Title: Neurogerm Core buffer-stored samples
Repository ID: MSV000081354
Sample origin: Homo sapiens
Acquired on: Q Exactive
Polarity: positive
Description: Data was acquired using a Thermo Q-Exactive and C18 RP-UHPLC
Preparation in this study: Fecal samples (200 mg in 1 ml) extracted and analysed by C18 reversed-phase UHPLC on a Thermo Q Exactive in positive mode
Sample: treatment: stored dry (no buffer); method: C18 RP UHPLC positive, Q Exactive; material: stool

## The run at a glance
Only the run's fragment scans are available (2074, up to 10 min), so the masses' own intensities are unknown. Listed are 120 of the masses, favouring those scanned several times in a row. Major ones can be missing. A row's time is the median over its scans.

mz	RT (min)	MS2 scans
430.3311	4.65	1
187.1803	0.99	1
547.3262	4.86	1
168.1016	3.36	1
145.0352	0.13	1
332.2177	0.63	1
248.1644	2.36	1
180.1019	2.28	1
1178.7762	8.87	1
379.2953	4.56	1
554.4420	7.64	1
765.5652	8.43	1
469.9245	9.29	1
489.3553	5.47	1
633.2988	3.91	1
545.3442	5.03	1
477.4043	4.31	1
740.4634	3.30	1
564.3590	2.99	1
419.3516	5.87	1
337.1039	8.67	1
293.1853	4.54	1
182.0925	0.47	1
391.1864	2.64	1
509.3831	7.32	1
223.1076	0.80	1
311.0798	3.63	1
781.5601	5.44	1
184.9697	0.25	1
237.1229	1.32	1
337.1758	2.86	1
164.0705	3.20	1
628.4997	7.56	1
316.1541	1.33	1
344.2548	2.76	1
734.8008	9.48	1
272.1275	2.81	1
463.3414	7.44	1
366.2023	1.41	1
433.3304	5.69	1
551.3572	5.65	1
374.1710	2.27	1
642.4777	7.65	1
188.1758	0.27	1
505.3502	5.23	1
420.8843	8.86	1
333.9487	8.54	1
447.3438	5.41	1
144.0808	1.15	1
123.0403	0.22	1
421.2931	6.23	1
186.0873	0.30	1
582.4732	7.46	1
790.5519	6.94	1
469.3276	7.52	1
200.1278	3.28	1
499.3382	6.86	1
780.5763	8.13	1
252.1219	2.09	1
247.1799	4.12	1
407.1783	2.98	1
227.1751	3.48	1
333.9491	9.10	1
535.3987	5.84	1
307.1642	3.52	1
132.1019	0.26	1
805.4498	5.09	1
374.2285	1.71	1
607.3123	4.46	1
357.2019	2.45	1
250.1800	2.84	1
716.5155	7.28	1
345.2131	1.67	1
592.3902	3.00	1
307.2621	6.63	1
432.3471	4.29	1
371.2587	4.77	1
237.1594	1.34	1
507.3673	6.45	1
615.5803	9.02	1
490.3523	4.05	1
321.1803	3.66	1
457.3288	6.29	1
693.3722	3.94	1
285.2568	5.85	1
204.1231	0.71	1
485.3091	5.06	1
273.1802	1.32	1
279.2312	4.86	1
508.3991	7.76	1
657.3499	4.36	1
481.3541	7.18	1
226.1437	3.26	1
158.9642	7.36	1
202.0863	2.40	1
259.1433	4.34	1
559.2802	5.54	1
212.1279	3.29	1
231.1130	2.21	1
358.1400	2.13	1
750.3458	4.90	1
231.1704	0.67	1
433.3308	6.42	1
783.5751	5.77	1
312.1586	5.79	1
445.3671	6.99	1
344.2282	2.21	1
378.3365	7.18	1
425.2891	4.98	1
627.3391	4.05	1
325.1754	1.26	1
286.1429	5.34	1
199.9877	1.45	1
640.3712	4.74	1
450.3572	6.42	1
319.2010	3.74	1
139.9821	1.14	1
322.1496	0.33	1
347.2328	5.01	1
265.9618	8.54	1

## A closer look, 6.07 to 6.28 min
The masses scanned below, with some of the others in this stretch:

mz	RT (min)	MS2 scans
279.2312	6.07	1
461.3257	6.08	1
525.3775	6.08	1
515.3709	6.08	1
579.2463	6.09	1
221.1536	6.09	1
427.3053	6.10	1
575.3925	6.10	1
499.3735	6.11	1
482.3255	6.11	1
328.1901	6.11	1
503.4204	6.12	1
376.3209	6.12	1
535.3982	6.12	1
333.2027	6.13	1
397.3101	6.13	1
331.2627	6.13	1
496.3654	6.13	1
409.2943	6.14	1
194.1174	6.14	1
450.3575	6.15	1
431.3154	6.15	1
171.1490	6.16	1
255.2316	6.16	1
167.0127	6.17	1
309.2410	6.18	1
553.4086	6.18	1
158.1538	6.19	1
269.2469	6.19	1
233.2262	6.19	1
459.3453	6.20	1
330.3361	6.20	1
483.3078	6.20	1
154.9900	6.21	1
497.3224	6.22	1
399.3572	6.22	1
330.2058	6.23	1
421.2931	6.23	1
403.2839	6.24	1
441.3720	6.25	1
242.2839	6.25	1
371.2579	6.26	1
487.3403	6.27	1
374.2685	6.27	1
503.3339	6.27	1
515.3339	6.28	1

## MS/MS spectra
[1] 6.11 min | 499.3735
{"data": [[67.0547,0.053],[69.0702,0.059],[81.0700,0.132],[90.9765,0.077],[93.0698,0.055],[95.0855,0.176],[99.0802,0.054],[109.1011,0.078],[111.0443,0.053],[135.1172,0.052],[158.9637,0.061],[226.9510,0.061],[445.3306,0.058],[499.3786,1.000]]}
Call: By mass alone: 135.1172 C10H15+, 111.0443 C6H7O2+, 109.1011 C8H13+, 95.0855 C7H11+, 93.0698 C7H9+, 81.0700 C6H9+, 69.0702 C5H9+, 67.0547 C5H7+. Formula candidates: C27H51N2O6+ 0.16. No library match.

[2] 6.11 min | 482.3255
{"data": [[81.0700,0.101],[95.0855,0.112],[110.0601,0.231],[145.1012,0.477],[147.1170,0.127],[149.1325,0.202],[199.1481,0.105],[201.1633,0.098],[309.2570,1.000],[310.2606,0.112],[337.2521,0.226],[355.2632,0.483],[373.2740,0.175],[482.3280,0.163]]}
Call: Ion C30H44NO4+, likely [M+H]+ of C30H43NO4; structure open. (p = 0.76). Class: Steroids and steroid derivatives.
Candidates for C30H43NO4 [M+H]+, with the chance of each: CC(CCC(=O)Nc1ccccc1O)C1CCC2C3CCC4CC(O)CCC4(C)C3CC(=O)C12C (in silico): 0.07; CC(CCC(=O)Nc1ccc(O)cc1)C1CCC2C3CCC4CC(O)CCC4(C)C3CC(=O)C12C (in silico): 0.06; none of these: 0.87
Peak formulas, by exact mass: 482.3280 C30H44NO4+ precursor; 373.2740 C24H37O3+; 355.2632 C24H35O2+; 337.2521 C24H33O+; 309.2570 C23H33+; 201.1633 C15H21+; 199.1481 C15H19+; 149.1325 C11H17+; 147.1170 C11H15+; 145.1012 C11H13+; 110.0601 C6H8NO+; 95.0855 C7H11+; 81.0700 C6H9+

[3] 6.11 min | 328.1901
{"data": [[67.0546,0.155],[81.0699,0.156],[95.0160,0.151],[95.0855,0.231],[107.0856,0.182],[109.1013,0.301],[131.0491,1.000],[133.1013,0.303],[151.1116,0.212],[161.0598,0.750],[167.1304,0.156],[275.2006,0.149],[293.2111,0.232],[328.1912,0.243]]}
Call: Ion formula C20H26NO3+; adduct and structure open. (p = 0.90).
Peak formulas, by exact mass: 328.1912 C20H26NO3+ precursor; 161.0598 C10H9O2+; 151.1116 C10H15O+; 133.1013 C10H13+; 131.0491 C9H7O+; 109.1013 C8H13+; 107.0856 C8H11+; 95.0855 C7H11+; 81.0699 C6H9+; 67.0546 C5H7+

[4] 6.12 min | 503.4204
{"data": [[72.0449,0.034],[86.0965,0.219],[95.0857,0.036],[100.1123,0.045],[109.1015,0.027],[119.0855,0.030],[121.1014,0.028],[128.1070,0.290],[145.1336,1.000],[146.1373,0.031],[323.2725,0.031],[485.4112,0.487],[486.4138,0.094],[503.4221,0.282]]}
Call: Ion C31H55N2O3+, likely [M+H]+ of C31H54N2O3; structure open. (p = 0.95).
Candidates for C31H54N2O3 [M+H]+, with the chance of each: CC(=O)NCCCCCNC(=O)CCC(C)C1CCC2C3CCC4CC(O)CCC4(C)C3CCC12C (in silico): 0.20; none of these: 0.80
Peak formulas, by exact mass: 503.4221 C31H55N2O3+ precursor; 485.4112 C31H53N2O2+; 145.1336 C7H17N2O+; 128.1070 C7H14NO+; 100.1123 C6H14N+; 86.0965 C5H12N+

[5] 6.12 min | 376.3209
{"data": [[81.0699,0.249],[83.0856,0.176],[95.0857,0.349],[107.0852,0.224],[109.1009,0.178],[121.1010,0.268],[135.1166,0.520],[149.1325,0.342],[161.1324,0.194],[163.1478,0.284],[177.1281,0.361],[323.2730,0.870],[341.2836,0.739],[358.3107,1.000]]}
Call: Tentatively CC(CCC(N)=O)C1CCC2C3CCC4CC(O)CCC4(C)C3CCC12C or a related isomer (C24H41NO2, [M+H]+). (p = 0.52).
Candidates for C24H41NO2 [M+H]+, with the chance of each: CC(CCC(N)=O)C1CCC2C3CCC4CC(O)CCC4(C)C3CCC12C: 0.36; CC(CCC(N)=O)C1CCC2C3C(O)CC4CCCCC4(C)C3CCC12C: 0.13; none of these: 0.51
Peak formulas, by exact mass: 358.3107 C24H40NO+; 341.2836 C24H37O+; 323.2730 C24H35+; 177.1281 C12H17O+; 163.1478 C12H19+; 161.1324 C12H17+; 149.1325 C11H17+; 135.1166 C10H15+; 121.1010 C9H13+; 109.1009 C8H13+; 107.0852 C8H11+; 95.0857 C7H11+; 83.0856 C6H11+; 81.0699 C6H9+

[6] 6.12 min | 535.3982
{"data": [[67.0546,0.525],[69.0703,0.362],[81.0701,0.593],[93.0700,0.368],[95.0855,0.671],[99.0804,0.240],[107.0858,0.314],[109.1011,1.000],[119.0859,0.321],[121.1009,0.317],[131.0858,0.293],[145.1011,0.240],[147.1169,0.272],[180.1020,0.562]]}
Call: Ion C32H55O6+, likely [M+H]+ of C32H54O6; structure open. (p = 0.71).
Candidates for C32H54O6 [M+H]+, with the chance of each: C=CC=CC(C)C1OC(=O)CCC=CC(C)C(O)CC(O)C=CC(C)C(O)C(C)CC(C)CCC(O)C1C: 0.21; C=CC=CC(C)C(O)C(C)C1CCC(C)CC(C)C(O)C(C)C=CC(O)CC(O)C(C)C=CCCC(=O)O1: 0.03; none of these: 0.76
Peak formulas, by exact mass: 147.1169 C11H15+; 145.1011 C11H13+; 131.0858 C10H11+; 121.1009 C9H13+; 119.0859 C9H11+; 109.1011 C8H13+; 107.0858 C8H11+; 99.0804 C6H11O+; 95.0855 C7H11+; 93.0700 C7H9+; 81.0701 C6H9+; 69.0703 C5H9+; 67.0546 C5H7+

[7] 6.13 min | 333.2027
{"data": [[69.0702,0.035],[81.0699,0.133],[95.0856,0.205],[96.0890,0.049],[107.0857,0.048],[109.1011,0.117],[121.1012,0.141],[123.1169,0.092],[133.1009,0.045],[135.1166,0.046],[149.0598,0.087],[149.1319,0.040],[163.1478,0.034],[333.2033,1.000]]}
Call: Best ion formula, uncertain: C18H30NaO4+. This scan alone may not settle the call. (p = 0.71).
Peak formulas, by exact mass: 333.2033 C18H30NaO4+ precursor; 163.1478 C12H19+; 149.1319 C11H17+; 149.0598 C9H9O2+; 135.1166 C10H15+; 133.1009 C10H13+; 123.1169 C9H15+; 121.1012 C9H13+; 109.1011 C8H13+; 107.0857 C8H11+; 95.0856 C7H11+; 81.0699 C6H9+; 69.0702 C5H9+

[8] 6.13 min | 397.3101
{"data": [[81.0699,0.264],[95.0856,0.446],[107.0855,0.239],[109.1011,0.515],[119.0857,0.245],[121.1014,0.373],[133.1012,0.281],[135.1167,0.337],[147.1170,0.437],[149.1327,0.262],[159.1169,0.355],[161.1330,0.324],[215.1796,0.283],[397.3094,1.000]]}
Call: The ion is best explained as C27H41O2+.
Peak formulas, by exact mass: 397.3094 C27H41O2+ precursor; 215.1796 C16H23+; 161.1330 C12H17+; 159.1169 C12H15+; 149.1327 C11H17+; 147.1170 C11H15+; 135.1167 C10H15+; 133.1012 C10H13+; 121.1014 C9H13+; 119.0857 C9H11+; 109.1011 C8H13+; 107.0855 C8H11+; 95.0856 C7H11+; 81.0699 C6H9+

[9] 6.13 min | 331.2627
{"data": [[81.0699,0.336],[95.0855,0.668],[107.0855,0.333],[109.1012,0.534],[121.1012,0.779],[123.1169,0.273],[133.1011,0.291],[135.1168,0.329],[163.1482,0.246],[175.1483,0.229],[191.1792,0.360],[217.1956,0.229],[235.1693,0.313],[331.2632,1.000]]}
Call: Ion formula C22H35O2+; adduct and structure open. (p = 1.00). Class: Fatty Acyls.
Peak formulas, by exact mass: 331.2632 C22H35O2+ precursor; 235.1693 C15H23O2+; 217.1956 C16H25+; 191.1792 C14H23+; 175.1483 C13H19+; 163.1482 C12H19+; 135.1168 C10H15+; 133.1011 C10H13+; 123.1169 C9H15+; 121.1012 C9H13+; 109.1012 C8H13+; 107.0855 C8H11+; 95.0855 C7H11+; 81.0699 C6H9+

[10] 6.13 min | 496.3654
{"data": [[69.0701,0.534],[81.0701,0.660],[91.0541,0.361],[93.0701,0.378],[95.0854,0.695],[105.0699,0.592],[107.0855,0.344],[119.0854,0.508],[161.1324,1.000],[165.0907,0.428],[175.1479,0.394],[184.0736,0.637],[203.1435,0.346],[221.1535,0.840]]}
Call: By mass alone: 161.1324 C12H17+, 119.0854 C9H11+, 107.0855 C8H11+, 105.0699 C8H9+, 95.0854 C7H11+, 93.0701 C7H9+, 91.0541 C7H7+, 81.0701 C6H9+, 69.0701 C5H9+. Possible markers: 91.0541 (benzyl or tropylium). Formula candidates: C25H54NO6S+ 0.13. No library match.

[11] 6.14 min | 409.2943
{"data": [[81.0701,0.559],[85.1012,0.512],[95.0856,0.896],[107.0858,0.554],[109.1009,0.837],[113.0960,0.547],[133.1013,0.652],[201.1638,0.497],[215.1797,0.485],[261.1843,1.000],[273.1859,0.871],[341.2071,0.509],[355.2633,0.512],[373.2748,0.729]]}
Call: Ion formula C24H41O5+; adduct and structure open. (p = 0.99).
Peak formulas, by exact mass: 373.2748 C24H37O3+; 355.2633 C24H35O2+; 261.1843 C17H25O2+; 215.1797 C16H23+; 201.1638 C15H21+; 133.1013 C10H13+; 113.0960 C7H13O+; 109.1009 C8H13+; 107.0858 C8H11+; 95.0856 C7H11+; 85.1012 C6H13+; 81.0701 C6H9+

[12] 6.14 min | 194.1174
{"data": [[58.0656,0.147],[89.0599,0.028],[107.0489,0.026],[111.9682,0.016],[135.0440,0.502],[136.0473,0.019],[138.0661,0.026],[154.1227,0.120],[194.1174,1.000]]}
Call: Tentatively (4-carboxyphenyl)methyl-trimethylazanium, C[N+](C)(C)Cc1ccc(C(=O)O)cc1 (C11H16NO2, [M]+). (p = 0.56).
Candidates for C11H16NO2 [M]+, with the chance of each: (4-carboxyphenyl)methyl-trimethylazanium, C[N+](C)(C)Cc1ccc(C(=O)O)cc1: 0.56; (3-carboxyphenyl)methyl-trimethylazanium, C[N+](C)(C)Cc1cccc(C(=O)O)c1: 0.06; none of these: 0.38
Peak formulas, by exact mass: 194.1174 C11H16NO2+ precursor; 135.0440 C8H7O2+; 107.0489 C7H7O+; 58.0656 C3H8N+

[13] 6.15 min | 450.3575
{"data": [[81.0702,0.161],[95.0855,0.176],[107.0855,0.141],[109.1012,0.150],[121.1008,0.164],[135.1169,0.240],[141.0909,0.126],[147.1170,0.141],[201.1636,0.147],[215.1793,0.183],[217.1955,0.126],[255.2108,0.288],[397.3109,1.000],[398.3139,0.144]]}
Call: Ion C27H48NO4+, likely [M+NH4]+ of C27H44O4; structure open. (p = 0.84).
Candidates for C27H44O4 [M+NH4]+, with the chance of each: 3beta,7alpha-Dihydroxy-5-cholestenoate, CC(CCCC(C)C1CCC2C3C(O)C=C4CC(O)CCC4(C)C3CCC12C)C(=O)O: 0.17; CC(CCCC(C)C1CCC2C3=CCC4CC(O)CCC4(C)C3CC(O)C21C)C(=O)O (in silico): 0.03; none of these: 0.80
Peak formulas, by exact mass: 397.3109 C27H41O2+; 217.1955 C16H25+; 215.1793 C16H23+; 201.1636 C15H21+; 147.1170 C11H15+; 141.0909 C8H13O2+; 135.1169 C10H15+; 121.1008 C9H13+; 109.1012 C8H13+; 107.0855 C8H11+; 95.0855 C7H11+; 81.0702 C6H9+

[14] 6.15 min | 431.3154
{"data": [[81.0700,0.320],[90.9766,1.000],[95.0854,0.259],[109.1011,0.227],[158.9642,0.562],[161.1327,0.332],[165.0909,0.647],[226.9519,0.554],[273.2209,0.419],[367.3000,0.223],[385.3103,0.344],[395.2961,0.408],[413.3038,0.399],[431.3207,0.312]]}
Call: Ion C27H43O4+, likely [M+H]+ of C27H42O4; structure open. (p = 0.72).
Peak formulas, by exact mass: 431.3207 C27H43O4+ precursor; 413.3038 C27H41O3+; 395.2961 C27H39O2+; 385.3103 C26H41O2+; 367.3000 C26H39O+; 273.2209 C19H29O+; 165.0909 C10H13O2+; 161.1327 C12H17+; 109.1011 C8H13+; 95.0854 C7H11+; 81.0700 C6H9+

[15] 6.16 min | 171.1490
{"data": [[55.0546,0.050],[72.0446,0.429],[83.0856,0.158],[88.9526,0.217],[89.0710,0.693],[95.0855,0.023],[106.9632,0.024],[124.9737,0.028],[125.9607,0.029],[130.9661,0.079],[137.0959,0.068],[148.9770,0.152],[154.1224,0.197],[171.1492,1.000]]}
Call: Likely 3-Cyclohexyl-1,1-dimethylurea, CN(C)C(=O)NC1CCCCC1 (C9H18N2O, [M+H]+). (p = 0.72).
Candidates for C9H18N2O [M+H]+, with the chance of each: 3-Cyclohexyl-1,1-dimethylurea, CN(C)C(=O)NC1CCCCC1: 0.72; none of these: 0.28
Peak formulas, by exact mass: 171.1492 C9H19N2O+ precursor; 154.1224 C9H16NO+; 89.0710 C3H9N2O+; 83.0856 C6H11+ (piece *C1CCCCC1); 72.0446 C3H6NO+; 55.0546 C4H7+

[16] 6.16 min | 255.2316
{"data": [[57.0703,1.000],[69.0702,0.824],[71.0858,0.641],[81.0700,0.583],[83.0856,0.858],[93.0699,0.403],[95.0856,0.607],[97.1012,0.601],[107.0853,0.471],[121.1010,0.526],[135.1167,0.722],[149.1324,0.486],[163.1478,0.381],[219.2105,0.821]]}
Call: Ion formula C16H31O2+; adduct and structure open. (p = 1.00).
Peak formulas, by exact mass: 219.2105 C16H27+; 135.1167 C10H15+; 121.1010 C9H13+; 107.0853 C8H11+; 97.1012 C7H13+; 95.0856 C7H11+; 93.0699 C7H9+; 83.0856 C6H11+; 81.0700 C6H9+; 71.0858 C5H11+; 69.0702 C5H9+; 57.0703 C4H9+

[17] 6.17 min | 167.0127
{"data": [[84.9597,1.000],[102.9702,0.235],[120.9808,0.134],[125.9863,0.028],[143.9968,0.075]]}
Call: Likely inorganic or metal-containing ion. (p = 0.80)

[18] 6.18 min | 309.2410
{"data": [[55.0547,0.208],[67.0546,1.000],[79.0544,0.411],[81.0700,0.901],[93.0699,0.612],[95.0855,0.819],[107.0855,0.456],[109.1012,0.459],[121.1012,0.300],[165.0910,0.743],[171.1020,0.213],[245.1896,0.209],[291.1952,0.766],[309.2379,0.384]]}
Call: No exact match. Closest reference: FA 18:2 ([M+H-H2O]+ 263.2369), shifted by +46.0055 (+CH2O2). 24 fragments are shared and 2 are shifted. That gives C19H33O3+. The scaffold is a hypothesis.
Peak formulas, by exact mass: 165.0910 C10H13O2+; 121.1012 C9H13+; 109.1012 C8H13+; 107.0855 C8H11+; 95.0855 C7H11+; 93.0699 C7H9+; 81.0700 C6H9+; 79.0544 C6H7+; 67.0546 C5H7+; 55.0547 C4H7+

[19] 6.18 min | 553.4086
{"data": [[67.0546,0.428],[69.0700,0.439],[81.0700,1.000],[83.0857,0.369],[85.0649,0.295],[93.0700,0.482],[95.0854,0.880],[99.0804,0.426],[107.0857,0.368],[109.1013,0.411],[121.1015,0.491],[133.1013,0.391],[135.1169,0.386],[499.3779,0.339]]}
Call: Best ion formula, uncertain: C32H57O7+. This ion alone may not settle the call. (p = 0.88).
Peak formulas, by exact mass: 499.3779 C32H51O4+; 135.1169 C10H15+; 133.1013 C10H13+; 121.1015 C9H13+; 109.1013 C8H13+; 107.0857 C8H11+; 99.0804 C6H11O+; 95.0854 C7H11+; 93.0700 C7H9+; 85.0649 C5H9O+; 83.0857 C6H11+; 81.0700 C6H9+; 69.0700 C5H9+; 67.0546 C5H7+

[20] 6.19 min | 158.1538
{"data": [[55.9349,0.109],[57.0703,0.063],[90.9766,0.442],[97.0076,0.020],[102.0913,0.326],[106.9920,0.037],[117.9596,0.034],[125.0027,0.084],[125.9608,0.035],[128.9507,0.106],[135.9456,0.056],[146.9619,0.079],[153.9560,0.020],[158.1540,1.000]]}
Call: Ion C9H20NO+, likely [M+H]+ of C9H19NO; structure open.

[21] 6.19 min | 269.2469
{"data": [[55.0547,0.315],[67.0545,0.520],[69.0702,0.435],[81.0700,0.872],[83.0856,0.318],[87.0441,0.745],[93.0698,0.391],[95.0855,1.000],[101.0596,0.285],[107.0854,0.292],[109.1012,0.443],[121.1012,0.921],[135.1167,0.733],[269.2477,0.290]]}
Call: Ion formula C17H33O2+; adduct and structure open. (p = 1.00).
Peak formulas, by exact mass: 269.2477 C17H33O2+ precursor; 135.1167 C10H15+; 121.1012 C9H13+; 109.1012 C8H13+; 107.0854 C8H11+; 101.0596 C5H9O2+; 95.0855 C7H11+; 93.0698 C7H9+; 87.0441 C4H7O2+; 83.0856 C6H11+; 81.0700 C6H9+; 69.0702 C5H9+; 67.0545 C5H7+; 55.0547 C4H7+

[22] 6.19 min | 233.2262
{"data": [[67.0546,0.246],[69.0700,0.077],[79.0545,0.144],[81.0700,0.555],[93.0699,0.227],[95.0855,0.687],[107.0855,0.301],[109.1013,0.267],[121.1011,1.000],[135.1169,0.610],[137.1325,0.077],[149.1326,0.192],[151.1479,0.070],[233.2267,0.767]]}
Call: Ion formula C17H29+; adduct and structure open. (p = 1.00).
Peak formulas, by exact mass: 233.2267 C17H29+ precursor; 151.1479 C11H19+; 149.1326 C11H17+; 137.1325 C10H17+; 135.1169 C10H15+; 121.1011 C9H13+; 109.1013 C8H13+; 107.0855 C8H11+; 95.0855 C7H11+; 93.0699 C7H9+; 81.0700 C6H9+; 79.0545 C6H7+; 69.0700 C5H9+; 67.0546 C5H7+

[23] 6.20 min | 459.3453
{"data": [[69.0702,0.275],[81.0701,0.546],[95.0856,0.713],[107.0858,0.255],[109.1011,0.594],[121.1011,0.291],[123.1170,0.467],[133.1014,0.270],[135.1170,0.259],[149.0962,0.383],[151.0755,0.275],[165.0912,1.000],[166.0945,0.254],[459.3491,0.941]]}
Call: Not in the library, but it fragments like Ergosterol peroxide (CC(C)C(C)C=CC(C)C1CCC2C1(C)CCC1C23C=CC2(CC(O)CCC12C)OO3) offset by +30.0106 = +CH2O. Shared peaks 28, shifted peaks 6. So [M+H]+ of C29H46O4. The link is tentative.
Peak formulas, by exact mass: 459.3491 C29H47O4+ precursor; 165.0912 C10H13O2+; 151.0755 C9H11O2+; 149.0962 C10H13O+; 135.1170 C10H15+; 133.1014 C10H13+; 123.1170 C9H15+; 121.1011 C9H13+; 109.1011 C8H13+; 107.0858 C8H11+; 95.0856 C7H11+; 81.0701 C6H9+; 69.0702 C5H9+

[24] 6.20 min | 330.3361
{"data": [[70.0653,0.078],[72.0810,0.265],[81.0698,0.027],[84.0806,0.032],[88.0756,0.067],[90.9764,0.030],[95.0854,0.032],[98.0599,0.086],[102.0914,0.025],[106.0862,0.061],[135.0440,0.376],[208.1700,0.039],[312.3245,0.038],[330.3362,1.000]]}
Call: Ion formula C20H44NO2+; adduct and structure open.

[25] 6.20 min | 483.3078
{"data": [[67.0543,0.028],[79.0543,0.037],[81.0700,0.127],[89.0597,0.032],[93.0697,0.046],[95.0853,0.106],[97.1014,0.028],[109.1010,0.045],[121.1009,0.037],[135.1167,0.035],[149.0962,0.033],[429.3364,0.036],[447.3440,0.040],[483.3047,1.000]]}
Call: By mass alone: 149.0962 C10H13O+, 135.1167 C10H15+, 121.1009 C9H13+, 109.1010 C8H13+, 97.1014 C7H13+, 95.0853 C7H11+, 93.0697 C7H9+, 89.0597 C4H9O2+, 81.0700 C6H9+, 79.0543 C6H7+, 67.0543 C5H7+. Possible markers: 89.0597 (polyethylene glycol unit). Formula candidates: C23H48O8P+ 0.37; C30H43O5+ 0.11. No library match.

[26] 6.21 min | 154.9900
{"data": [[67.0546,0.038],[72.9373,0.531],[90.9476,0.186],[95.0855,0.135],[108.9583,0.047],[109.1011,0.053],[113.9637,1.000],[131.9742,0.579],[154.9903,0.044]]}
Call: Likely inorganic or metal-containing ion. (p = 0.80)

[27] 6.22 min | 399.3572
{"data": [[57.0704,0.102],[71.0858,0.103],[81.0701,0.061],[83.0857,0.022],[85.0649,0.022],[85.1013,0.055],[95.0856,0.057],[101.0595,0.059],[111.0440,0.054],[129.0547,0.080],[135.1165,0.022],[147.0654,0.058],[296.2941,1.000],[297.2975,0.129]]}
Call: Likely pendecamaine, CCCCCCCCCCCCCCCC(=O)NCCC[N+](C)(C)CC(=O)[O-] or a close isomer (C23H46N2O3, [M+H]+). (p = 0.81). Class: Carboxylic acids and derivatives.
Peak formulas, by exact mass: 296.2941 C19H38NO+; 129.0547 C6H9O3+; 111.0440 C6H7O2+; 101.0595 C5H9O2+; 95.0856 C7H11+; 85.1013 C6H13+; 81.0701 C6H9+; 71.0858 C5H11+; 57.0704 C4H9+

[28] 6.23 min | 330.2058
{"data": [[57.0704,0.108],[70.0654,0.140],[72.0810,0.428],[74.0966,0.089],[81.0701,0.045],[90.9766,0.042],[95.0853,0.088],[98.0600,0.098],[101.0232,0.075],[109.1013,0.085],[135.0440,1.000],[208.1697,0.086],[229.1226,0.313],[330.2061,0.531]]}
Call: Tentatively Piperamide-C9:1, O=C(CCCCCCC=Cc1ccc2c(c1)OCO2)N1CCCC1 (C20H27NO3, [M+H]+). (p = 0.64). Class: Benzodioxoles.
Candidates for C20H27NO3 [M+H]+, with the chance of each: Piperamide-C9:1, O=C(CCCCCCC=Cc1ccc2c(c1)OCO2)N1CCCC1: 0.64; none of these: 0.36
Peak formulas, by exact mass: 330.2061 C20H28NO3+ precursor; 229.1226 C15H17O2+; 208.1697 C13H22NO+; 135.0440 C8H7O2+; 109.1013 C8H13+; 101.0232 C4H5O3+; 98.0600 C5H8NO+; 95.0853 C7H11+; 81.0701 C6H9+; 74.0966 C4H12N+; 72.0810 C4H10N+; 70.0654 C4H8N+; 57.0704 C4H9+

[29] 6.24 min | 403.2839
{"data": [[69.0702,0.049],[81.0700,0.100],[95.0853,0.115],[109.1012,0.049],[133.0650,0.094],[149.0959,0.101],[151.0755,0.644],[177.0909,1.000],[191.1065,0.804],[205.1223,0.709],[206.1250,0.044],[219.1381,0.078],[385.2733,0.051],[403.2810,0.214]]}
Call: Ion formula C25H39O4+; adduct and structure open. (p = 0.99).
Peak formulas, by exact mass: 403.2810 C25H39O4+ precursor; 385.2733 C25H37O3+; 219.1381 C14H19O2+; 205.1223 C13H17O2+; 191.1065 C12H15O2+; 177.0909 C11H13O2+; 151.0755 C9H11O2+; 149.0959 C10H13O+; 133.0650 C9H9O+; 109.1012 C8H13+; 95.0853 C7H11+; 81.0700 C6H9+; 69.0702 C5H9+

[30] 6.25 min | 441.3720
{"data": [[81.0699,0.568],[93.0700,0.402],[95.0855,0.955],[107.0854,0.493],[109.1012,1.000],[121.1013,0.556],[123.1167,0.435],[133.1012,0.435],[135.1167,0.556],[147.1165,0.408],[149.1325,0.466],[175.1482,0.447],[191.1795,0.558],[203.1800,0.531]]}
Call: Ion formula C30H49O2+; adduct and structure open. (p = 1.00).
Peak formulas, by exact mass: 203.1800 C15H23+; 191.1795 C14H23+; 175.1482 C13H19+; 149.1325 C11H17+; 147.1165 C11H15+; 135.1167 C10H15+; 133.1012 C10H13+; 123.1167 C9H15+; 121.1013 C9H13+; 109.1012 C8H13+; 107.0854 C8H11+; 95.0855 C7H11+; 93.0700 C7H9+; 81.0699 C6H9+

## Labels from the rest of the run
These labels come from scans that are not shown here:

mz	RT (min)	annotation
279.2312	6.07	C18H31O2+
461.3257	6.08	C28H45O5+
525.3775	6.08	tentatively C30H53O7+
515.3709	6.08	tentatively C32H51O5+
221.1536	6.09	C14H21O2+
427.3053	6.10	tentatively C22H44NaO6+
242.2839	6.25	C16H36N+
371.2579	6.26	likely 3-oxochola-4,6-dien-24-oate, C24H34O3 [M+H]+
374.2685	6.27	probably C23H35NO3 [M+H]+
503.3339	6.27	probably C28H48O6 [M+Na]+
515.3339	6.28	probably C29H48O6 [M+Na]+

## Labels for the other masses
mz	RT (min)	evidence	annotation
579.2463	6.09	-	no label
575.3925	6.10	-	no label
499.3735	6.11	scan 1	no label
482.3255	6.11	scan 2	probably C30H43NO4 [M+H]+
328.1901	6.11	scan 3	C20H26NO3+
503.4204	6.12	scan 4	probably C31H54N2O3 [M+H]+
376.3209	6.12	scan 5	tentatively CC(CCC(N)=O)C1CCC2C3CCC4CC(O)CCC4(C)C3CCC12C or an isomer, C24H41NO2 [M+H]+
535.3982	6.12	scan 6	probably C32H54O6 [M+H]+
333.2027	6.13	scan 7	tentatively C18H30NaO4+
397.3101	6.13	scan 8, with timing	probably [M+H-2H2O]+ of the molecule that gives 450.3575 (C27H44O4)
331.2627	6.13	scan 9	C22H35O2+
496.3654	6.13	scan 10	no label
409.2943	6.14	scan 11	C24H41O5+
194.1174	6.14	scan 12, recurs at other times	tentatively (4-carboxyphenyl)methyl-trimethylazanium, C11H16NO2 [M]+, usually a lab contaminant (perhaps background, or a peak's tail)
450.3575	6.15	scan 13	probably C27H44O4 [M+NH4]+
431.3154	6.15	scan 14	probably C27H42O4 [M+H]+
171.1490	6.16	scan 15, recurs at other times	likely 3-Cyclohexyl-1,1-dimethylurea, C9H18N2O [M+H]+ (perhaps background, or a peak's tail)
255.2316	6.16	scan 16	C16H31O2+
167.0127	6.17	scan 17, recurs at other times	probably an inorganic or metal-containing ion (perhaps background, or a peak's tail)
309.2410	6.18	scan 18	C19H33O3+
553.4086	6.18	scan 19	tentatively C32H57O7+
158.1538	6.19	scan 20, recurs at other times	probably C9H19NO [M+H]+ (perhaps background, or a peak's tail)
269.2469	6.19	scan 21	C17H33O2+
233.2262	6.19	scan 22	C17H29+
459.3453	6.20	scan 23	probably C29H46O4 [M+H]+
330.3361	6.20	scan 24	probably C20H44NO2+
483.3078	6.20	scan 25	no label
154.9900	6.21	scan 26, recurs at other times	probably an inorganic or metal-containing ion (perhaps background, or a peak's tail)
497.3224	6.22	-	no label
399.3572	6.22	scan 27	likely pendecamaine or an isomer, C23H46N2O3 [M+H]+, usually a lab contaminant
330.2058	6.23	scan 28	tentatively Piperamide-C9:1, C20H27NO3 [M+H]+
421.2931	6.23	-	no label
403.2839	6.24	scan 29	C25H39O4+
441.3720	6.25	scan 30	C30H49O2+
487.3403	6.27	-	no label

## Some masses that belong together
- At 6.15 min, 2 masses probably come from one molecule, C27H44O4: 450.3575 [M+NH4]+ and 397.3101 [M+H-2H2O]+.